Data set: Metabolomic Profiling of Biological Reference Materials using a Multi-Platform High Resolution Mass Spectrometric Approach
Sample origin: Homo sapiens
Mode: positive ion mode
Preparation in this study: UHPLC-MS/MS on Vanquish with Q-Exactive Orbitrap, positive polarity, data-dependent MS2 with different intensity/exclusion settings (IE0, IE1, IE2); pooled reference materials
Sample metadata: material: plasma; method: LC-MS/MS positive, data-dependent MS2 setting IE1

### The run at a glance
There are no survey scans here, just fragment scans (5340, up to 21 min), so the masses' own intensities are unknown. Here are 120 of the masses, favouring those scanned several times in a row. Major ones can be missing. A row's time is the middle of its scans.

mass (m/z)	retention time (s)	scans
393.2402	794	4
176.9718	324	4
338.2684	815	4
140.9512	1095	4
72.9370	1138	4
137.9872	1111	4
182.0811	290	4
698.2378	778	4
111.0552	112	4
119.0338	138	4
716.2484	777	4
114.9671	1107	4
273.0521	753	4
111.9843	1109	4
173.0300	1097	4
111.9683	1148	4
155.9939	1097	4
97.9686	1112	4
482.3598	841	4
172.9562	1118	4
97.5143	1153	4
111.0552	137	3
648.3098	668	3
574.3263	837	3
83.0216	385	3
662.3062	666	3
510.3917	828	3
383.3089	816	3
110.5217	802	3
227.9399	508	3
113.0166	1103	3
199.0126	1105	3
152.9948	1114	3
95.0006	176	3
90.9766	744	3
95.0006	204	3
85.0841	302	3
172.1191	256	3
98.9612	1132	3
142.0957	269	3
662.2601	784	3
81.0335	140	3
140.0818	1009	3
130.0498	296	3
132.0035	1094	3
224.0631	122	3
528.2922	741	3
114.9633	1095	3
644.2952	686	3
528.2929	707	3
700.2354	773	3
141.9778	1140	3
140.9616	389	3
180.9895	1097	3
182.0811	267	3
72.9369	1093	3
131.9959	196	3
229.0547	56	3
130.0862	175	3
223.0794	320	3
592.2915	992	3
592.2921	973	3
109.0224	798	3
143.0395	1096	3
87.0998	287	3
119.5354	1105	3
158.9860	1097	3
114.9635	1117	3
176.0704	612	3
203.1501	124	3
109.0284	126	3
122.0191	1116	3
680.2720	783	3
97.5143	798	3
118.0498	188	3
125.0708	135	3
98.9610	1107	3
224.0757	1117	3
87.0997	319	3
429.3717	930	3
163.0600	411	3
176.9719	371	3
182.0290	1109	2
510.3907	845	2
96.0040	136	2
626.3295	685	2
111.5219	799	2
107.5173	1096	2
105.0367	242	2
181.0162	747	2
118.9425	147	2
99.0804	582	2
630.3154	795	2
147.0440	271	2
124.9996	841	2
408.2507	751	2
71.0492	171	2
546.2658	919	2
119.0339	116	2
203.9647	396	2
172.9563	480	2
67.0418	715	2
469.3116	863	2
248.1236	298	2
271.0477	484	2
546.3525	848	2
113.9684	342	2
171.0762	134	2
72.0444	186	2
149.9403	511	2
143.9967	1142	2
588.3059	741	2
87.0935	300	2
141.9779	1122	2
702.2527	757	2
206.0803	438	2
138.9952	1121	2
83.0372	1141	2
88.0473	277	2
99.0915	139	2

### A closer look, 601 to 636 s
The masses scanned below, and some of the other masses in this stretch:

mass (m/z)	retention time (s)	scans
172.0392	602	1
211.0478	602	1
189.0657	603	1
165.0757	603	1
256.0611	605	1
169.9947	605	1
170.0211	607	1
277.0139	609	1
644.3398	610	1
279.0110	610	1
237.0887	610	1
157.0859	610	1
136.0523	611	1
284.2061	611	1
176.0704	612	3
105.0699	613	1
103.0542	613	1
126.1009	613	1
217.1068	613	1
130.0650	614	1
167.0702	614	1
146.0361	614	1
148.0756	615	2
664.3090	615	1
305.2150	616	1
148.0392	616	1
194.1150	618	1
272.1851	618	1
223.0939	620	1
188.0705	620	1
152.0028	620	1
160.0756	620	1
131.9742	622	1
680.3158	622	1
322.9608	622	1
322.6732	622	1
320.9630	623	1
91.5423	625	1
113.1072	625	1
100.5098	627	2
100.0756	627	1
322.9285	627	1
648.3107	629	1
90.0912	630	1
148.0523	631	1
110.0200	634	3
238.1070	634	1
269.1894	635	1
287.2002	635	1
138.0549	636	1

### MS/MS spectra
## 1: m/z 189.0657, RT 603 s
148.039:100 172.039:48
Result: Fragment formulas: 172.039 C10H6NO2+, 148.039 C8H6NO2+. Composition C10H9N2O2+; not identified further. (p = 0.98)

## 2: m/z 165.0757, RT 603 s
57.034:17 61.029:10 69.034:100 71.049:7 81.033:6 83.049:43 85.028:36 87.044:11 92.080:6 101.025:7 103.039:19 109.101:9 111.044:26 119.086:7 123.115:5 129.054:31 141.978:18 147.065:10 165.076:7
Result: Assigned product ions: 129.054 C6H9O3+, 85.028 C4H5O2+, 83.049 C5H7O+, 69.034 C4H5O+. Composition C6H13O5+; not identified further. (p = 1.00) Class: Organooxygen compounds.

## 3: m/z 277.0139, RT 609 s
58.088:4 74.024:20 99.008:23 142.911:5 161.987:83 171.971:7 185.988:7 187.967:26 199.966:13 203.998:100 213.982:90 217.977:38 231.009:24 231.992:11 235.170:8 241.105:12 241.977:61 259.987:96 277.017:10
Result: Fragments: 259.987 C10H8Cl2NO3+, 213.982 C9H6Cl2NO+, 203.998 C8H8Cl2NO+. Ion C10H11Cl2N2O3+, likely [M+H]+ of C10H10Cl2N2O3; structure open. (p = 0.99). Class: Organooxygen compounds.
Ranked candidates for C10H10Cl2N2O3 [M+H]+: Nc1cc(Cl)c(Cl)cc1C(=O)CC(N)C(=O)O (in silico) 0.06; Nc1c(Cl)cc(Cl)cc1C(=O)CC(N)C(=O)O (in silico) 0.06; not listed 0.88

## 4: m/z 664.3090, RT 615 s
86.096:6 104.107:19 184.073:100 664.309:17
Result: Formula candidates: C35H47NNaO10+, score 0.52. The first would be C35H47NO10 as [M+Na]+. Under C35H47NNaO10+: fragments: 104.107 C5H14NO+, 86.096 C5H12N+.

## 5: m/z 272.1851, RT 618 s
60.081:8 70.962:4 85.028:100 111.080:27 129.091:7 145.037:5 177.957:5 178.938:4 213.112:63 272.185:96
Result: Assigned product ions: 213.112 C11H17O4+, 129.091 C7H13O2+, 111.080 C7H11O+, 85.028 C4H5O2+, 60.081 C3H10N+. Lipid: CAR 7:1 (C14H25NO4, [M+H]+).

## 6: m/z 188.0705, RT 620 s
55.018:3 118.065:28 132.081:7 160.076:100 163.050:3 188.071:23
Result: Fragments: 160.076 C10H10NO+, 132.081 C9H10N+, 118.065 C8H8N+. Composition C11H10NO2+; not identified further. (p = 1.00)

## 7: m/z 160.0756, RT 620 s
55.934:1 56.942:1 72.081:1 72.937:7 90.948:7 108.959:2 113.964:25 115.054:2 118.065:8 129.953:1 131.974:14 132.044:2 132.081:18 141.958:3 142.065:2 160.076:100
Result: Mass differences fit CO to 132.081, C2H2O to 118.065. Assigned product ions: 142.065 C10H8N+, 132.081 C9H10N+, 118.065 C8H8N+. Composition C10H10NO+; not identified further.

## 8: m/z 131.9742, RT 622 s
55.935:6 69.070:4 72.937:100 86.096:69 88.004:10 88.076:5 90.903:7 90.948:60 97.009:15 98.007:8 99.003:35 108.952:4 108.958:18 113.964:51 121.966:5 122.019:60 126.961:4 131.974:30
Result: Probably not a sample metabolite as such: iron adduct ion, FeC2H6NO2+. (p = 0.97)

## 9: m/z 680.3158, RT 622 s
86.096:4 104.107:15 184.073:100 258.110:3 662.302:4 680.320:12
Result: Peaks explained: 104.107 C5H14NO+, 86.096 C5H12N+. Level 4: C35H40F3N7O4 | [M+H]+.

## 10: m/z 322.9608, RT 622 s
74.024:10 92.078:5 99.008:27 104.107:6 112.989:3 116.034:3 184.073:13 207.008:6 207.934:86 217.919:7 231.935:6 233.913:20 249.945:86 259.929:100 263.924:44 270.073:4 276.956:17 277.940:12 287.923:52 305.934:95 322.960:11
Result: Mass differences fit NH3 to 305.934, H2O + NH3 to 287.923, CH3NO to 277.940, CH2O2 to 276.956. Ion formula probably C10H11BrClN2O3+. The selected precursor is its M+2 isotope peak.

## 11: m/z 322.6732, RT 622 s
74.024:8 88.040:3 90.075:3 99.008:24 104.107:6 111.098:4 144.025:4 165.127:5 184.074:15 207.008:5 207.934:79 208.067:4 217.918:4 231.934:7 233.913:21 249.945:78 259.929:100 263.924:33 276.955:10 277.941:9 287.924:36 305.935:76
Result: Reads as inorganic or metal-containing ion. (p = 0.80)

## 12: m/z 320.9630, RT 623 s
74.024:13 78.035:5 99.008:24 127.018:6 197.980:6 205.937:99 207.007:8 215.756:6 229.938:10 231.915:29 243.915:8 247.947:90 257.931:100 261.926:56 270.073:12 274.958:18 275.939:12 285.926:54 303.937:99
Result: Fragment formulas: 303.937 C10H8BrClNO3+, 257.931 C9H6BrClNO+. Ion C10H11BrClN2O3+, likely [M+H]+ of C10H10BrClN2O3; structure open. (p = 0.98)

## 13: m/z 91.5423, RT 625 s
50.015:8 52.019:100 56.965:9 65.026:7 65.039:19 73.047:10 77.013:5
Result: Not annotated.

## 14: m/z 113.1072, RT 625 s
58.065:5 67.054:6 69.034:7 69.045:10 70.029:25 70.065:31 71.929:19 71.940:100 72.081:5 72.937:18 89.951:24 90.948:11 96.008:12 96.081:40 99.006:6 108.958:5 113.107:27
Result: Mass differences fit NH3 to 96.081. Assigned ions: 96.081 C6H10N+, 70.065 C4H8N+. Ion formula probably C6H13N2+.

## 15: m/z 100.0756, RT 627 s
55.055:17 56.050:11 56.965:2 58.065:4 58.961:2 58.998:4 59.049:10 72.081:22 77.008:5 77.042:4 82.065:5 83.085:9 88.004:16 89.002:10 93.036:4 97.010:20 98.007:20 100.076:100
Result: Mass differences fit H2O to 82.065, CO to 72.081, C2H2O to 58.065, CH3NO to 55.055. Fragment formulas: 82.065 C5H8N+, 72.081 C4H10N+, 59.049 C3H7O+, 58.065 C3H8N+, 56.050 C3H6N+, 55.055 C4H7+. Composition C5H10NO+; not identified further.

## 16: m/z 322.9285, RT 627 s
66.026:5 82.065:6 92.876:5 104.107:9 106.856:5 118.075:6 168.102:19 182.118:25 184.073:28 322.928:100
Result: Low-mass fragments fit 104.107 C5H14NO+, 82.065 C5H8N+. Often a marker: 104.107 (choline); isomers are possible.

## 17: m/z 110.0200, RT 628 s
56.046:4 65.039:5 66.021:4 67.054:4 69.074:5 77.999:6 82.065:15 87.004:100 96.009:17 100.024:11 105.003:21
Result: Reads as inorganic or metal-containing ion. This scan alone may not settle the call. (p = 0.90)

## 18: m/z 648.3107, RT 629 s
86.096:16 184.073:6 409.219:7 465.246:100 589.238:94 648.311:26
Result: Mass differences fit C3H9N to 589.238. Assigned ions: 589.238 C25H43NaO12P+, 409.219 C20H34NaO7+, 86.096 C5H12N+. Ion C28H52NNaO12P+, likely [M+Na]+ of C28H52NO12P; structure open. (p = 0.82)

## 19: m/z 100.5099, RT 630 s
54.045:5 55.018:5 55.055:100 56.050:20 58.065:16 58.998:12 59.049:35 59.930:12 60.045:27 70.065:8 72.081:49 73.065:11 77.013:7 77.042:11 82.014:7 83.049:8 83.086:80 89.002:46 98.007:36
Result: Unknown.

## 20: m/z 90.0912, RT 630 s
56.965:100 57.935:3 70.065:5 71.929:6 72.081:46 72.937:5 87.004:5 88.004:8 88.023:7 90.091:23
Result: Mass differences fit H2O to 72.081. Composition C4H12NO+; not identified further. Some main peaks are unassigned, so the spectrum may be mixed.

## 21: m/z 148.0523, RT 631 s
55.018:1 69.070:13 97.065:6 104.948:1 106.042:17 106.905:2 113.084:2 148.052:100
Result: Mass differences fit C2H2O to 106.042. Fragments: 106.042 C4H9ClN+, 97.065 C6H9O+, 69.070 C5H9+. Ion C6H11ClNO+, likely [M+H]+ of C6H10ClNO; structure open. (p = 0.70)

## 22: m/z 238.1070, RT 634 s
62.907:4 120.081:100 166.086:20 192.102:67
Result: Assigned ions: 192.102 C11H14NO2+, 166.086 C9H12NO2+, 120.081 C8H10N+. Ion C12H16NO4+, likely [M+H]+ of C12H15NO4; structure open. (p = 1.00). Class: Carboxylic acids and derivatives.
Ranked candidates for C12H15NO4 [M+H]+: N-lactoyl-phenylalanine, CC(O)C(=O)NC(Cc1ccccc1)C(=O)O 0.27; not listed 0.73

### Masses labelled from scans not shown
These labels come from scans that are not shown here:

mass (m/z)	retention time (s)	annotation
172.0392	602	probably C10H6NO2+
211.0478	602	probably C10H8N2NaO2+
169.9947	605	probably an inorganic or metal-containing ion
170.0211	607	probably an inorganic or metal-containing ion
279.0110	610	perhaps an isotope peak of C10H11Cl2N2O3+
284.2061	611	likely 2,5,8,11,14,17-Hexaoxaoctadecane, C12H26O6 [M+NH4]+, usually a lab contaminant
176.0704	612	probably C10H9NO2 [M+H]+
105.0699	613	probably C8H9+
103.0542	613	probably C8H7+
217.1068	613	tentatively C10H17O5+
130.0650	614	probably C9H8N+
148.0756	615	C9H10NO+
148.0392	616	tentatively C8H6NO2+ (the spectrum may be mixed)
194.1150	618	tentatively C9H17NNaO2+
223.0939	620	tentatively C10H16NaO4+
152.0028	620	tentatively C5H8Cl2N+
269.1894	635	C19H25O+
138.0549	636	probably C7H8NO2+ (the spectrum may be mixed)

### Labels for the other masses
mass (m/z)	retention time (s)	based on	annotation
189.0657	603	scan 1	C10H9N2O2+
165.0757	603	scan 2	C6H13O5+
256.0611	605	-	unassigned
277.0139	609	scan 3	probably C10H10Cl2N2O3 [M+H]+
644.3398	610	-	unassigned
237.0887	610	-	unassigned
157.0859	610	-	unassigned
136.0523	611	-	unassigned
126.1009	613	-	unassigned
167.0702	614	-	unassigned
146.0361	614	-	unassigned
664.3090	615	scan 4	unassigned
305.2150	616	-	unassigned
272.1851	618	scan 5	CAR 7:1, C14H25NO4 [M+H]+
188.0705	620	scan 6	C11H10NO2+
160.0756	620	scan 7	probably C10H10NO+
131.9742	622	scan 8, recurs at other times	probably an iron adduct ion (perhaps background, or a peak's tail)
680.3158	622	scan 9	probably C35H40F3N7O4 [M+H]+
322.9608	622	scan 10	perhaps an isotope peak of C10H11BrClN2O3+
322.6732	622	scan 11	probably an inorganic or metal-containing ion
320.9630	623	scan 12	probably C10H10BrClN2O3 [M+H]+
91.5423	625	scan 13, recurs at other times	unassigned (perhaps background, or a peak's tail)
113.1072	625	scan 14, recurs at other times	tentatively C6H13N2+ (perhaps background, or a peak's tail)
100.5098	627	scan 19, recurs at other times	unassigned (perhaps background, or a peak's tail)
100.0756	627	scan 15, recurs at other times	probably C5H10NO+ (perhaps background, or a peak's tail)
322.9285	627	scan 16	unassigned
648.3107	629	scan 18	probably C28H52NO12P [M+Na]+
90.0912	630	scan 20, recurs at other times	probably C4H12NO+ (the spectrum may be mixed) (perhaps background, or a peak's tail)
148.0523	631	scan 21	probably C6H10ClNO [M+H]+
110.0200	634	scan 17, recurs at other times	probably an inorganic or metal-containing ion (perhaps background, or a peak's tail)
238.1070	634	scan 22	probably C12H15NO4 [M+H]+
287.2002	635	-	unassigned